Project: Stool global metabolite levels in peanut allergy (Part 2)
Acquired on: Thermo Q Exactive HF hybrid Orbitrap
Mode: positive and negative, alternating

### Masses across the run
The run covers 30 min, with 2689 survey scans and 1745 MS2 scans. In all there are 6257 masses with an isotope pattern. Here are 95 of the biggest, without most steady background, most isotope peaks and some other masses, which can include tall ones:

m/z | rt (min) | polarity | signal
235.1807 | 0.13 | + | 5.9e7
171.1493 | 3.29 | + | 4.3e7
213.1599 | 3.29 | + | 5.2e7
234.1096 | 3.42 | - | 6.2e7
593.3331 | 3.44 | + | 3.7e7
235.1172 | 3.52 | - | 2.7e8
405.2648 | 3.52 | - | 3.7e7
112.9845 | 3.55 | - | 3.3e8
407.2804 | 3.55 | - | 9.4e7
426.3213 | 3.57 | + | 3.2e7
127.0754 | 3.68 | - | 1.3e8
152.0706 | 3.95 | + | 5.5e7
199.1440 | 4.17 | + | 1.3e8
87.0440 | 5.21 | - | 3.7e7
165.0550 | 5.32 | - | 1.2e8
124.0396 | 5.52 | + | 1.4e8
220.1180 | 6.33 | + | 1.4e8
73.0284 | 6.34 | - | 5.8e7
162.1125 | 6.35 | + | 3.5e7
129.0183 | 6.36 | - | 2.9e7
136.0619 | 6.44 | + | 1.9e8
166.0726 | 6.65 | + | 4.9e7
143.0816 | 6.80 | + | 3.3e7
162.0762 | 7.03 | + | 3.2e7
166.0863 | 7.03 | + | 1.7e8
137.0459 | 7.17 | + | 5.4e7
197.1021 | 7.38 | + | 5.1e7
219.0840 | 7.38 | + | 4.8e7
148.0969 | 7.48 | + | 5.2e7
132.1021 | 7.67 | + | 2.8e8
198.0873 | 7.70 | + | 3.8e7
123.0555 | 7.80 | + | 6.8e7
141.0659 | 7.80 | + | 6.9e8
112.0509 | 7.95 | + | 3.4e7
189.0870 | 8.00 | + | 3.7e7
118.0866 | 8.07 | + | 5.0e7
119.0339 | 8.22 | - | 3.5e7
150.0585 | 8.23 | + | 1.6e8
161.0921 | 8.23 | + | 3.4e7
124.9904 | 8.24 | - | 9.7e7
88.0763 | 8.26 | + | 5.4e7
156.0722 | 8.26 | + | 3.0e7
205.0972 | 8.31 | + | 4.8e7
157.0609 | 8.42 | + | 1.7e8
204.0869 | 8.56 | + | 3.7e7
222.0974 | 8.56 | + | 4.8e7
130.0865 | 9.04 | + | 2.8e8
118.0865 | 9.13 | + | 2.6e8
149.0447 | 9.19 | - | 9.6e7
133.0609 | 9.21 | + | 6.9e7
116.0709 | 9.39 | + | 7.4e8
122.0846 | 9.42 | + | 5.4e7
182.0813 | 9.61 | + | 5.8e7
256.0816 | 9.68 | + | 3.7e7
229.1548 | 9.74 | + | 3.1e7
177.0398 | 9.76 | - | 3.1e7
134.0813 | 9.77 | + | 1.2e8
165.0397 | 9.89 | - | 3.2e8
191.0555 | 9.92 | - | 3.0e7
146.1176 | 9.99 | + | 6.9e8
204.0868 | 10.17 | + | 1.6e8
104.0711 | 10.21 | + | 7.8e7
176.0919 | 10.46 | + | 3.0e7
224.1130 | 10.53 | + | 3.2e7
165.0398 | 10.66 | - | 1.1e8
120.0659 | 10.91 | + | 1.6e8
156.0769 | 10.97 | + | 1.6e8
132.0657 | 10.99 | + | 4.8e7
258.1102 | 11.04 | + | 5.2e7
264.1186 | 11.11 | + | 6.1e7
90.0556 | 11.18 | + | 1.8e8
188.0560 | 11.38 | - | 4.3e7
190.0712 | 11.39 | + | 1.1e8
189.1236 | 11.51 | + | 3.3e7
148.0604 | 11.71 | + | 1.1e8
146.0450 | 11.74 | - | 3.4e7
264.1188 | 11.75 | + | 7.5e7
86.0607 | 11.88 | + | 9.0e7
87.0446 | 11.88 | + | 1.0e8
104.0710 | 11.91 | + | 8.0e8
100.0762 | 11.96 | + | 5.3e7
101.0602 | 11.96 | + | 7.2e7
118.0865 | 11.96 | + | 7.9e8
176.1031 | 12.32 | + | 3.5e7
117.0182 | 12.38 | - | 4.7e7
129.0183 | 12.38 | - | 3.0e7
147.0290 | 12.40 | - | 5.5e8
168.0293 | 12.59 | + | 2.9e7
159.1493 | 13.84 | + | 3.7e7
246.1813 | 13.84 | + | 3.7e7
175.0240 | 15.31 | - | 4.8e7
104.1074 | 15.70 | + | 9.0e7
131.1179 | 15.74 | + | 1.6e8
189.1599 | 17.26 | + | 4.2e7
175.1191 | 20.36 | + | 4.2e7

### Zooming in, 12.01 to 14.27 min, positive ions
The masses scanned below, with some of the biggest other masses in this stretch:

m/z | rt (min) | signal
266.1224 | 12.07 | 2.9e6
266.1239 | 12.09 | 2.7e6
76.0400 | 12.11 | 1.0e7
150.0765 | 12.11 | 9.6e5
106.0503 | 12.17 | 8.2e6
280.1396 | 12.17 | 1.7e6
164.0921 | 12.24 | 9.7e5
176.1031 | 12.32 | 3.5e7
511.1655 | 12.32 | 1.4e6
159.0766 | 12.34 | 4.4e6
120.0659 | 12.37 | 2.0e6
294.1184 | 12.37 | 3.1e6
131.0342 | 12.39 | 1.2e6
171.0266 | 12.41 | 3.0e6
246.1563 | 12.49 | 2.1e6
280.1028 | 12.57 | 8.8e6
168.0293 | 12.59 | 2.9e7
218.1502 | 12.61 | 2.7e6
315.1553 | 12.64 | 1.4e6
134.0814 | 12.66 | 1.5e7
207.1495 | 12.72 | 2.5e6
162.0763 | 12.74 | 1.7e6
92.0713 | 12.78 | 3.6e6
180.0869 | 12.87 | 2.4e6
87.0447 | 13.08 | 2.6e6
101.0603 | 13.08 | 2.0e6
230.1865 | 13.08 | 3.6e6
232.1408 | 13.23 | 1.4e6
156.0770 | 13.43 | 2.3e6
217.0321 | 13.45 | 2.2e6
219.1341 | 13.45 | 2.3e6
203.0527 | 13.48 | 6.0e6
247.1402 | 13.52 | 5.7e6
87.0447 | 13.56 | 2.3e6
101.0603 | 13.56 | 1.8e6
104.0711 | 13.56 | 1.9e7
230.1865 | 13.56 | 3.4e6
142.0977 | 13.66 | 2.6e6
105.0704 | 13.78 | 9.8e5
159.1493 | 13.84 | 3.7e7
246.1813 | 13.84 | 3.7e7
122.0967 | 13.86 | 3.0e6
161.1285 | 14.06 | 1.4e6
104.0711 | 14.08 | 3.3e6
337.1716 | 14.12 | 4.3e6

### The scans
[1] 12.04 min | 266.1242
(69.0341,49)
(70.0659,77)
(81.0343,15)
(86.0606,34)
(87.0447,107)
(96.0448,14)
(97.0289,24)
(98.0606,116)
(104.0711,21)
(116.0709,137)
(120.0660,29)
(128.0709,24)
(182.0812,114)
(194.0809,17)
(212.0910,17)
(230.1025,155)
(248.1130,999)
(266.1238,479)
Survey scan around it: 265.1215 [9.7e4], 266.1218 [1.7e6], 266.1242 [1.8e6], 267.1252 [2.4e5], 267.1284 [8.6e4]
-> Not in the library, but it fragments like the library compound (O=CC(NCC(O)CO)C(O)C(O)C(O)CO) offset by +12.0000 = +C. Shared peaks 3, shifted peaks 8. Formula C10H19NO7, [M+H]+. The formula is firmer than the structure.
Annotated peaks:
86.0606 C4H8NO+ loss of C6H12O6
96.0448 C5H6NO+
97.0289 C5H5O2+
98.0606 C5H8NO+ loss of C5H12O6
104.0711 C4H10NO2+ loss of C6H10O5
116.0709 C5H10NO2+ loss of C5H10O5
128.0709 C6H10NO2+ loss of C4H10O5
182.0812 C9H12NO3+
194.0809 C10H12NO3+
212.0910 C10H14NO4+ loss of 3 H2O
230.1025 C10H16NO5+ loss of 2 H2O
248.1130 C10H18NO6+ loss of H2O
266.1238 precursor

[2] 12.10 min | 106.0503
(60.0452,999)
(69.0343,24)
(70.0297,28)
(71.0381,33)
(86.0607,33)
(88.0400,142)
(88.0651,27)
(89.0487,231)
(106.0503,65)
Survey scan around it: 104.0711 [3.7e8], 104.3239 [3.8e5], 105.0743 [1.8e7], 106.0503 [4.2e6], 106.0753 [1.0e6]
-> SERINE, NC(CO)C(=O)O; C3H7NO3, [M+H]+. No standard was run. Confidence 0.90. Class: Carboxylic acids and derivatives.
Possible structures for C3H7NO3 [M+H]+ (probability):
SERINE, NC(CO)C(=O)O 0.90
other 0.10
Annotated peaks:
60.0452 C2H6NO+ loss of CH2O2
88.0400 C3H6NO2+ loss of H2O
106.0503 precursor

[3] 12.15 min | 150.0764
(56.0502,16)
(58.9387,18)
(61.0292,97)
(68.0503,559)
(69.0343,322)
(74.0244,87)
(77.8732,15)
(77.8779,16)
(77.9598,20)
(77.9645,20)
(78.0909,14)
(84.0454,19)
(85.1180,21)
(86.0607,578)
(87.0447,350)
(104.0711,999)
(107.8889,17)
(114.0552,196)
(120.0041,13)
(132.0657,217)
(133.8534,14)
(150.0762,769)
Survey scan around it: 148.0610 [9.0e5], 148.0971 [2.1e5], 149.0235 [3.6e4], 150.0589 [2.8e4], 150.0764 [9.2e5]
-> Tentatively NC(CC(O)CO)C(=O)O or a related isomer (C5H11NO4, [M+H]+). Confidence 0.50.
Possible structures for C5H11NO4 [M+H]+ (probability):
NC(CC(O)CO)C(=O)O 0.39
2-amino-4,4-dihydroxy-3-methylbutanoic acid, CC(C(O)O)C(N)C(=O)O 0.06
other 0.55
Annotated peaks:
61.0292 C2H5O2+ loss of C3H7NO2
68.0503 C4H6N+
69.0343 C4H5O+
74.0244 C2H4NO2+ loss of C3H8O2
86.0607 C4H8NO+ loss of CH2O2 + H2O
87.0447 C4H7O2+ loss of CH5NO2
104.0711 C4H10NO2+ loss of CH2O2
114.0552 C5H8NO2+ loss of 2 H2O
132.0657 C5H10NO3+ loss of H2O
150.0762 precursor

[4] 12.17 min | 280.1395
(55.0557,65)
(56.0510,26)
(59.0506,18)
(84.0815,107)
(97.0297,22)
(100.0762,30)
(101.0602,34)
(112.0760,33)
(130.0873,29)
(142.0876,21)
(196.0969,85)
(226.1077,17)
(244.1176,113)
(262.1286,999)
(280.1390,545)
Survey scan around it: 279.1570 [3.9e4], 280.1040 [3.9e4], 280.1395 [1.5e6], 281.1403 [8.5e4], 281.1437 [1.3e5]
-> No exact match. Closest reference: a known compound, CC(CO)NC(C=O)C(O)C(O)C(O)CO ([M+H]+ 238.1285), shifted by +42.0106 (+C2H2O). 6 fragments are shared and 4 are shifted. So [M+H]+ of C11H21NO7. The scaffold is a hypothesis.
Annotated peaks:
84.0815 C5H10N+ loss of C6H12O7
100.0762 C5H10NO+ loss of C6H12O6
112.0760 C6H10NO+ loss of C5H12O6
130.0873 C6H12NO2+ loss of C5H10O5
196.0969 C10H14NO3+
226.1077 C11H16NO4+ loss of 3 H2O
244.1176 C11H18NO5+ loss of 2 H2O
262.1286 C11H20NO6+ loss of H2O
280.1390 precursor

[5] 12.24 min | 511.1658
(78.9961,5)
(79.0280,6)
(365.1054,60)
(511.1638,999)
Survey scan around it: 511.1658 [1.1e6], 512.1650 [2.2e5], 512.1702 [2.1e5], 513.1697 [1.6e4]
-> Composition C18H32NaO15+; not identified further. This scan alone may not settle the call. Confidence 0.92.
Annotated peaks:
365.1054 C12H22NaO11+ loss of C6H10O4
511.1638 precursor

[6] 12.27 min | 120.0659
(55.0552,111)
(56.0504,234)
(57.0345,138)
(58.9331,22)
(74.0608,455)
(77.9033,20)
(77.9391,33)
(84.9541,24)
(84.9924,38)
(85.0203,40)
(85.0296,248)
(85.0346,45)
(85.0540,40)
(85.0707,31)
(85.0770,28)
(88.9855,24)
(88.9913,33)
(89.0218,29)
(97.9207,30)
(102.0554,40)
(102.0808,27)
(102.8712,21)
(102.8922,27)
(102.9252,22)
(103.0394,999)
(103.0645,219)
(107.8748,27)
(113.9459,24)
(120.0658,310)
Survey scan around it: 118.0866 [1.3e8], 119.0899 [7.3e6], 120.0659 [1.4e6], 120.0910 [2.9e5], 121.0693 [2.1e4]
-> C4H10NO3+; most likely C4H9NO3 as [M+H]+. No structure assigned. Confidence 0.93. Class: Carboxylic acids and derivatives. This scan alone may not settle the call.
Possible structures for C4H9NO3 [M+H]+ (probability):
threonine, CC(O)C(N)C(=O)O 0.14
other 0.86
Annotated peaks:
56.0504 C3H6N+ loss of CH2O2 + H2O
57.0345 C3H5O+ loss of CH5NO2
74.0608 C3H8NO+ loss of CH2O2
103.0394 C4H7O3+ loss of NH3
120.0658 precursor

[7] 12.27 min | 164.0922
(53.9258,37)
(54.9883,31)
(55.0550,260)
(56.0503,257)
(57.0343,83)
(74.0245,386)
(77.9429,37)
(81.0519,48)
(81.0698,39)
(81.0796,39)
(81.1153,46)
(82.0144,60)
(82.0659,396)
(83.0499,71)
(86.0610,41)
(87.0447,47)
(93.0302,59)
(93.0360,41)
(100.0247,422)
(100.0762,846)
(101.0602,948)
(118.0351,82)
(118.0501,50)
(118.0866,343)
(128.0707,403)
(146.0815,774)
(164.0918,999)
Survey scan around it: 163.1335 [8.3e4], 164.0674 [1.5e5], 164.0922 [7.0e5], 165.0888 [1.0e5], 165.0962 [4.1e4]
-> C6H14NO4+; most likely C6H13NO4 as [M+H]+. No structure assigned. Confidence 0.99.
Possible structures for C6H13NO4 [M+H]+ (probability):
2-amino-5,6-dihydroxyhexanoic acid, NC(CCC(O)CO)C(=O)O 0.15
2-amino-6,6-dihydroxyhexanoic acid, NC(CCCC(O)O)C(=O)O 0.06
other 0.79
Annotated peaks:
55.0550 C4H7+ loss of C2H7NO4
56.0503 C3H6N+ loss of C3H8O4
57.0343 C3H5O+ loss of C3H9NO3
74.0245 C2H4NO2+ loss of C4H10O2
82.0659 C5H8N+
83.0499 C5H7O+
86.0610 C4H8NO+ loss of C2H6O3
87.0447 C4H7O2+ loss of C2H7NO2
100.0762 C5H10NO+ loss of CH2O2 + H2O
101.0602 C5H9O2+ loss of CH5NO2
118.0501 C4H8NO3+ loss of C2H6O
118.0866 C5H12NO2+ loss of CH2O2
128.0707 C6H10NO2+ loss of 2 H2O
146.0815 C6H12NO3+ loss of H2O
164.0918 precursor

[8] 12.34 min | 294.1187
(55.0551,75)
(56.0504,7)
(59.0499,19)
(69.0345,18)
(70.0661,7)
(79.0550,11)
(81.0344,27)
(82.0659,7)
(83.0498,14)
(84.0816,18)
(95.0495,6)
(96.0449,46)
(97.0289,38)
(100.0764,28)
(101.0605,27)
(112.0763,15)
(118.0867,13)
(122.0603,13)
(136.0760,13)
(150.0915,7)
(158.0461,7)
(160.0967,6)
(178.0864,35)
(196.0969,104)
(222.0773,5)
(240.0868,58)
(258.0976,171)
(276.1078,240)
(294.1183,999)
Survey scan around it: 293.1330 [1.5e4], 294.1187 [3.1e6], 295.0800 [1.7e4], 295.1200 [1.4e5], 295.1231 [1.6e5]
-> C11H20NO8+; most likely C11H19NO8 as [M+H]+. No structure assigned. Confidence 0.77.
Possible structures for C11H19NO8 [M+H]+ (probability):
O=C(O)CCCCNC(=O)C1OC(O)C(O)C(O)C1O (in silico) 0.12
CC(C)C(NC(=O)C1OC(O)C(O)C(O)C1O)C(=O)O (in silico) 0.06
other 0.82
Annotated peaks:
55.0551 C4H7+
59.0499 C3H7O+
69.0345 C4H5O+
79.0550 C6H7+
81.0344 C5H5O+
83.0498 C5H7O+
84.0816 C5H10N+
96.0449 C5H6NO+ loss of C6H14O7
97.0289 C5H5O2+ loss of C6H15NO6
100.0764 C5H10NO+ loss of C6H10O7
101.0605 C5H9O2+ loss of C6H11NO6
112.0763 C6H10NO+ loss of C5H10O7
118.0867 C5H12NO2+ loss of C6H8O6
122.0603 C7H8NO+
136.0760 C8H10NO+
178.0864 C10H12NO2+
196.0969 C10H14NO3+
240.0868 C11H14NO5+ loss of 3 H2O
258.0976 C11H16NO6+ loss of 2 H2O
276.1078 C11H18NO7+ loss of H2O
294.1183 precursor

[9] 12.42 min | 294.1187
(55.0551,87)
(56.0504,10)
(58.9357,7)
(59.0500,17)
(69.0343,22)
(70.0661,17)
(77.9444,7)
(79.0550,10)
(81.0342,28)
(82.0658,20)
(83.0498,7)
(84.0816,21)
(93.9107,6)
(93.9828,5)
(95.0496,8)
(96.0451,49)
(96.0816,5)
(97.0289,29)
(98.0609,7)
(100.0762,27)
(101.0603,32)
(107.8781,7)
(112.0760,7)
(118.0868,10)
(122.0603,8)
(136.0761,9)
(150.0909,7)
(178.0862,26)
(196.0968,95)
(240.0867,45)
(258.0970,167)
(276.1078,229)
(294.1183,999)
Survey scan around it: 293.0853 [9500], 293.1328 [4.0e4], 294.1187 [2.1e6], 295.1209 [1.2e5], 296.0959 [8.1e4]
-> C11H20NO8+; most likely C11H19NO8 as [M+H]+. No structure assigned. Confidence 0.77.
Possible structures for C11H19NO8 [M+H]+ (probability):
O=C(O)CCCCNC(=O)C1OC(O)C(O)C(O)C1O (in silico) 0.12
CC(C)C(NC(=O)C1OC(O)C(O)C(O)C1O)C(=O)O (in silico) 0.06
other 0.82
Annotated peaks:
55.0551 C4H7+
56.0504 C3H6N+
59.0500 C3H7O+
69.0343 C4H5O+
70.0661 C4H8N+
79.0550 C6H7+
81.0342 C5H5O+
82.0658 C5H8N+
84.0816 C5H10N+
96.0451 C5H6NO+ loss of C6H14O7
97.0289 C5H5O2+ loss of C6H15NO6
100.0762 C5H10NO+ loss of C6H10O7
101.0603 C5H9O2+ loss of C6H11NO6
118.0868 C5H12NO2+ loss of C6H8O6
178.0862 C10H12NO2+
196.0968 C10H14NO3+
240.0867 C11H14NO5+ loss of 3 H2O
258.0970 C11H16NO6+ loss of 2 H2O
276.1078 C11H18NO7+ loss of H2O
294.1183 precursor

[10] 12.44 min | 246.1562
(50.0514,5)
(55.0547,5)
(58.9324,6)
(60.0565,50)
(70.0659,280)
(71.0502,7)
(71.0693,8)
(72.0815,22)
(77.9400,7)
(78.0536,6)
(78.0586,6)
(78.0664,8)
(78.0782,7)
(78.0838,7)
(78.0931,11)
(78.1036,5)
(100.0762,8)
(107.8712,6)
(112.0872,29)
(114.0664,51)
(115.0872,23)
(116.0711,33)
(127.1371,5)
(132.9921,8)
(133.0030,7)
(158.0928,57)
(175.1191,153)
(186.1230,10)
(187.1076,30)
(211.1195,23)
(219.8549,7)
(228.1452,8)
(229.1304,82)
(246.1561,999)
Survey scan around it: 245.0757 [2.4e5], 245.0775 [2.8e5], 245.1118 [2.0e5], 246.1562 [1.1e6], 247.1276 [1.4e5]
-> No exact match. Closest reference: 2-(2-amino-5-carbamimidamidopentanamido)-3-methylpentanoic acid, CCC(C)C(NC(=O)C(N)CCCN=C(N)N)C(=O)O ([M+H]+ 288.2030), shifted by -42.0470 (-C3H6). (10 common, 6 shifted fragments) Formula C9H19N5O3, [M+H]+. Treat the relationship as a lead only.
Annotated peaks:
70.0659 C4H8N+ loss of C5H12N4O3
71.0502 C4H7O+ loss of C5H13N5O2
72.0815 C4H10N+ loss of C5H10N4O3
112.0872 C5H10N3+ loss of C4H10N2O3
114.0664 C4H8N3O+ loss of C5H12N2O2
115.0872 C5H11N2O+ loss of C4H9N3O2
116.0711 C5H10NO2+ loss of C4H10N4O
158.0928 C6H12N3O2+ loss of C3H8N2O
175.1191 C6H15N4O2+ loss of C3H5NO
186.1230 C8H16N3O2+ loss of CH4N2O
187.1076 C8H15N2O3+ loss of CH5N3
211.1195 C9H15N4O2+ loss of H2O + NH3
228.1452 C9H18N5O2+ loss of H2O
229.1304 C9H17N4O3+ loss of NH3
246.1561 precursor

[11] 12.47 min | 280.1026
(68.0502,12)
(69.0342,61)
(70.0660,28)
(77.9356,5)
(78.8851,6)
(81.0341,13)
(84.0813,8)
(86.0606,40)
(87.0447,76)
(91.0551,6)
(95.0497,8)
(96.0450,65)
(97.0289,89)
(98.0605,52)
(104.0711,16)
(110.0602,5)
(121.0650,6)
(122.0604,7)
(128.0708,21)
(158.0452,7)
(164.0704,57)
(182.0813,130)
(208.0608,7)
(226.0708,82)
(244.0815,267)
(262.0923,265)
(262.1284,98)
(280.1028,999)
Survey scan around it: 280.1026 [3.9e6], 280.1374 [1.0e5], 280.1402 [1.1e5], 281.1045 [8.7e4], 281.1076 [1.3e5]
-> C10H18NO8+; most likely C10H17NO8 as [M+H]+. No structure assigned. Confidence 0.78.
Possible structures for C10H17NO8 [M+H]+ (probability):
O=C(O)CCCNC(=O)C1OC(O)C(O)C(O)C1O (in silico) 0.12
other 0.88
Annotated peaks:
68.0502 C4H6N+
69.0342 C4H5O+
70.0660 C4H8N+
81.0341 C5H5O+ loss of C5H13NO7
86.0606 C4H8NO+ loss of C6H10O7
87.0447 C4H7O2+ loss of C6H11NO6
96.0450 C5H6NO+ loss of C5H12O7
97.0289 C5H5O2+ loss of C5H13NO6
98.0605 C5H8NO+ loss of C5H10O7
104.0711 C4H10NO2+ loss of C6H8O6
128.0708 C6H10NO2+ loss of C4H8O6
164.0704 C9H10NO2+
182.0813 C9H12NO3+
226.0708 C10H12NO5+ loss of 3 H2O
244.0815 C10H14NO6+ loss of 2 H2O
262.0923 C10H16NO7+ loss of H2O
280.1028 precursor

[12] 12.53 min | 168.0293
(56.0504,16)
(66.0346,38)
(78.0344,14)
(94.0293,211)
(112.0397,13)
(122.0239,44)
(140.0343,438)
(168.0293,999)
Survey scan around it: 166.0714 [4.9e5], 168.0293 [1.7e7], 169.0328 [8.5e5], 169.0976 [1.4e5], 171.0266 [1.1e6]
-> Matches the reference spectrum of 2,6-Pyridinedicarboxylic acid. Formula C7H5NO4, ion [M+H]+, structure O=C(O)c1cccc(C(=O)O)n1.
Annotated peaks:
66.0346 C4H4N+ loss of C3H2O4
78.0344 C5H4N+ loss of C2H2O4
94.0293 C5H4NO+ loss of C2H2O3
112.0397 C5H6NO2+ loss of C2O2
122.0239 C6H4NO2+ loss of CH2O2
140.0343 C6H6NO3+ loss of CO
168.0293 precursor

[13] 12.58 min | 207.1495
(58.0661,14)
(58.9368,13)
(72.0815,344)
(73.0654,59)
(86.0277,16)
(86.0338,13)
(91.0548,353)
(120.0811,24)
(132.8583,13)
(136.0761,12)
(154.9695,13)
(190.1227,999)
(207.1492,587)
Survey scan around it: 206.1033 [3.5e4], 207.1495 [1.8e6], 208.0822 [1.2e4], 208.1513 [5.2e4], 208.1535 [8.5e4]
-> C12H19N2O+; most likely C12H18N2O as [M+H]+. No structure assigned. Confidence 0.99. Class: Benzene and substituted derivatives.
Possible structures for C12H18N2O [M+H]+ (probability):
N-(4-aminobutyl)-2-phenylacetamide, NCCCCNC(=O)Cc1ccccc1 (in silico) 0.22
other 0.78
Annotated peaks:
72.0815 C4H10N+ loss of C8H9NO
73.0654 C4H9O+ loss of C8H10N2
91.0548 C7H7+ loss of C5H12N2O
190.1227 C12H16NO+ loss of NH3
207.1492 precursor

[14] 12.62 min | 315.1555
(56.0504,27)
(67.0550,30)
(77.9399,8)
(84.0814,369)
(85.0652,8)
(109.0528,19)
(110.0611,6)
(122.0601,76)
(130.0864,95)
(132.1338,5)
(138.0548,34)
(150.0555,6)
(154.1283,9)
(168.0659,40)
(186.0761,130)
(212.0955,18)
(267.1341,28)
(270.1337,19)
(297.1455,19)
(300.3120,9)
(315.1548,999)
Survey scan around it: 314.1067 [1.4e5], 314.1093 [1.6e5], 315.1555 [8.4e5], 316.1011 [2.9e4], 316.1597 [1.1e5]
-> Composition C14H23N2O6+; not identified further. Confidence 0.98.
Annotated peaks:
56.0504 C3H6N+
67.0550 C5H7+
84.0814 C5H10N+
122.0601 C7H8NO+ loss of C7H15NO5
130.0864 C6H12NO2+ loss of C8H11NO4
138.0548 C7H8NO2+ loss of C7H15NO4
168.0659 C8H10NO3+ loss of C6H13NO3
186.0761 C8H12NO4+ loss of C6H11NO2
267.1341 C13H19N2O4+ loss of CH4O2
270.1337 C13H20NO5+ loss of CH3NO
297.1455 C14H21N2O5+ loss of H2O
315.1548 precursor

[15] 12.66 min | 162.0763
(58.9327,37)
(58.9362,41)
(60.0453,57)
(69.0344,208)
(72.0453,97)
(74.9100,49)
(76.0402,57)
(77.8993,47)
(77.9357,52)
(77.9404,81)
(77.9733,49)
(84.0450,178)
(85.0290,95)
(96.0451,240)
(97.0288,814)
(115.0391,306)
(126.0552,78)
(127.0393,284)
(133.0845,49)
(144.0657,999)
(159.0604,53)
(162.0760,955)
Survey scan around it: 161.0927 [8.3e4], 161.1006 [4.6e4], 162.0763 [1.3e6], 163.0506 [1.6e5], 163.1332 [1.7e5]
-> Tentatively Glucosamine, NC1C(O)OC(CO)C(O)C1O or a related isomer (C6H13NO5, [M+H-H2O]+). Confidence 0.63.
Possible structures for C6H13NO5 [M+H-H2O]+ (probability):
Glucosamine, NC1C(O)OC(CO)C(O)C1O 0.19
1-amino-3,4,5,6-tetrahydroxyhexan-2-one, NCC(=O)C(O)C(O)C(O)CO 0.15
3-amino-3-deoxy-glucopyranose, NC1C(O)C(O)OC(CO)C1O 0.09
2-amino-3,4,5,6-tetrahydroxyhexanal, NC(C=O)C(O)C(O)C(O)CO 0.06
4-amino-2-(hydroxymethyl)oxane-2,3,5-triol, NC1C(O)COC(O)(CO)C1O 0.04
other 0.47
Annotated peaks:
60.0453 C2H6NO+ loss of C4H6O3
69.0344 C4H5O+ loss of C2H7NO3
72.0453 C3H6NO+ loss of C3H6O3
76.0402 C2H6NO2+ loss of C4H6O2
84.0450 C4H6NO+ loss of C2H6O3
85.0290 C4H5O2+ loss of C2H7NO2
96.0451 C5H6NO+
97.0288 C5H5O2+
115.0391 C5H7O3+ loss of CH5NO
126.0552 C6H8NO2+ loss of 2 H2O
127.0393 C6H7O3+ loss of H2O + NH3
144.0657 C6H10NO3+ loss of H2O
162.0760 precursor

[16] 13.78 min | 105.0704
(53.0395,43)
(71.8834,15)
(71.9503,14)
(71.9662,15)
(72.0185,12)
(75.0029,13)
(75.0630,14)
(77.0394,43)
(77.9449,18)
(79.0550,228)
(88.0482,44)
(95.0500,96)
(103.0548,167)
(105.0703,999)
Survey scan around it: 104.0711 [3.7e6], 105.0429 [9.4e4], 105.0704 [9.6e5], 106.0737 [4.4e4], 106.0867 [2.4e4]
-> Tentative composition C8H9+. This spectrum alone may not be enough to confirm it. Confidence 0.73.
Annotated peaks:
53.0395 C4H5+ loss of C4H4
77.0394 C6H5+ loss of C2H4
79.0550 C6H7+ loss of C2H2
105.0703 precursor

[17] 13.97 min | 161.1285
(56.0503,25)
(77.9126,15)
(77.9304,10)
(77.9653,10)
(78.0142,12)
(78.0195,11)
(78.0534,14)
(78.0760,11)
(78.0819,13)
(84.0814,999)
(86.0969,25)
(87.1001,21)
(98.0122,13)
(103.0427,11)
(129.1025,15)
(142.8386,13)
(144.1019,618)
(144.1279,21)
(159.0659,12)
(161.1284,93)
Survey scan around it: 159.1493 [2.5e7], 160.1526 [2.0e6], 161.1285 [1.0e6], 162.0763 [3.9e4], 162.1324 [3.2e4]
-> Composition C7H17N2O2+; not identified further. Confidence 1.00. Class: Carboxylic acids and derivatives.
Annotated peaks:
84.0814 C5H10N+ loss of C2H7NO2
144.1019 C7H14NO2+ loss of NH3
161.1284 precursor

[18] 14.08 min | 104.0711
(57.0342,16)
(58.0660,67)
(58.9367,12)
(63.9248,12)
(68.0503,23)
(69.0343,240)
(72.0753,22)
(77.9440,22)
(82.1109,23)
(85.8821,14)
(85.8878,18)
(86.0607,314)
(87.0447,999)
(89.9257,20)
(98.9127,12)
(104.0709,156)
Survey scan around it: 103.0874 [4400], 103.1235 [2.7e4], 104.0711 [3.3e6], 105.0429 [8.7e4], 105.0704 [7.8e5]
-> C4H10NO2+; most likely C4H9NO2 as [M+H]+. No structure assigned. Confidence 0.95.
Possible structures for C4H9NO2 [M+H]+ (probability):
gamma-Aminobutyric acid, NCCCC(=O)O 0.45
other 0.55
Annotated peaks:
58.0660 C3H8N+ loss of CH2O2
69.0343 C4H5O+ loss of H2O + NH3
86.0607 C4H8NO+ loss of H2O
87.0447 C4H7O2+ loss of NH3
104.0709 precursor

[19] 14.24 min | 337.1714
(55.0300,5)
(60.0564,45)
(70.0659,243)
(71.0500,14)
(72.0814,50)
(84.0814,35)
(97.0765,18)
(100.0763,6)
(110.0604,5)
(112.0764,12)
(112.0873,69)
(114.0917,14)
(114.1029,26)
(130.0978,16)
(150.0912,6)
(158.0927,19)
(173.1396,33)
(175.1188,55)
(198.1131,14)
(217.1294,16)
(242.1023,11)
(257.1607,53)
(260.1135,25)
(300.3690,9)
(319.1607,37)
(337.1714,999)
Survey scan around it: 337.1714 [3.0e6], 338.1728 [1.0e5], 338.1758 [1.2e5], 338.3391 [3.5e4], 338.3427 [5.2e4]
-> C12H25N4O7+; most likely C12H24N4O7 as [M+H]+. No structure assigned. Confidence 0.99.
Possible structures for C12H24N4O7 [M+H]+ (probability):
N2-Fructopyranosylarginine, N=C(N)NCCCC(NCC1(O)OCC(O)C(O)C1O)C(=O)O 0.11
N=C(N)N(CCCC(N)C(=O)O)CC1(O)OCC(O)C(O)C1O 0.05
NC(N)=NCCCC(NCC(=O)C(O)C(O)C(O)CO)C(=O)O 0.05
NC(N)=NCCCC(NC1C(O)OC(CO)C(O)C1O)C(=O)O 0.04
other 0.75
Annotated peaks:
70.0659 C4H8N+
71.0500 C4H7O+
72.0814 C4H10N+
84.0814 C5H10N+
97.0765 C5H9N2+
112.0764 C6H10NO+
112.0873 C5H10N3+
114.1029 C5H12N3+
130.0978 C5H12N3O+
158.0927 C6H12N3O2+ loss of C6H13NO5
173.1396 C7H17N4O+ loss of C5H8O6
175.1188 C6H15N4O2+ loss of C6H10O5
198.1131 C10H16NO3+ loss of C2H9N3O4
217.1294 C8H17N4O3+ loss of C4H8O4
242.1023 C11H16NO5+
257.1607 C11H21N4O3+ loss of CH4O4
260.1135 C11H18NO6+ loss of CH7N3O
319.1607 C12H23N4O6+ loss of H2O
337.1714 precursor

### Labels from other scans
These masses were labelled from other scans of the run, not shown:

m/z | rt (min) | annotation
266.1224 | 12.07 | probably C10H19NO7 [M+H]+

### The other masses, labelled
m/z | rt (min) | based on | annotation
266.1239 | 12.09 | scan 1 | probably C10H19NO7 [M+H]+
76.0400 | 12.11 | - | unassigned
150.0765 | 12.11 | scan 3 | tentatively NC(CC(O)CO)C(=O)O or an isomer, C5H11NO4 [M+H]+
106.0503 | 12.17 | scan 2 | SERINE, C3H7NO3 [M+H]+
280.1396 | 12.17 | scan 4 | probably C11H21NO7 [M+H]+
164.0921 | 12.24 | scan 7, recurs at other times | probably C6H13NO4 [M+H]+ (perhaps background, or a peak's tail)
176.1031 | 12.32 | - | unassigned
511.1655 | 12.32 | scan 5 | probably C18H32NaO15+
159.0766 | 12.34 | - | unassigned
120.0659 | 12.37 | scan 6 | probably C4H9NO3 [M+H]+
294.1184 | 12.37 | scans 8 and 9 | probably C11H19NO8 [M+H]+
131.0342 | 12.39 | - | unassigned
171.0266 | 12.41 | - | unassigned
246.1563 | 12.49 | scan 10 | probably C9H19N5O3 [M+H]+
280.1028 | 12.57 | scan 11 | probably C10H17NO8 [M+H]+
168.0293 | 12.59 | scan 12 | putatively 2,6-Pyridinedicarboxylic acid, C7H5NO4 [M+H]+
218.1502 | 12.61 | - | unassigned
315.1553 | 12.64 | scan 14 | C14H23N2O6+
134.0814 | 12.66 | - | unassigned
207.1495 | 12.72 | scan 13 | probably C12H18N2O [M+H]+
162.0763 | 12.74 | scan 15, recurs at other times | tentatively Glucosamine or an isomer, C6H13NO5 [M+H-H2O]+ (perhaps background, or a peak's tail)
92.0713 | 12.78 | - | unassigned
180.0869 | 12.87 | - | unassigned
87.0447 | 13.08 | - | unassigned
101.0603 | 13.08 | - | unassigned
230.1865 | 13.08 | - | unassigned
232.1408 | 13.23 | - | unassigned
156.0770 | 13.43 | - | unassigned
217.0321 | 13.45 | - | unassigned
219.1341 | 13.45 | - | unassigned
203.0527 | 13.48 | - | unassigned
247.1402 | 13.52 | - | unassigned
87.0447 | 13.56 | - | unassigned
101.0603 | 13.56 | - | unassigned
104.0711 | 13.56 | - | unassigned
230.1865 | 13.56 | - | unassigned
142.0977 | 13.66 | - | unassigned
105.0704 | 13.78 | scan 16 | tentatively C8H9+
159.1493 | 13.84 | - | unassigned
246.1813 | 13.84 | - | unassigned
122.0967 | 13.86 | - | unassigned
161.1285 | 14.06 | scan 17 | C7H17N2O2+
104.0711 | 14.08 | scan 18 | probably C4H9NO2 [M+H]+
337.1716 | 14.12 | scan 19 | probably C12H24N4O7 [M+H]+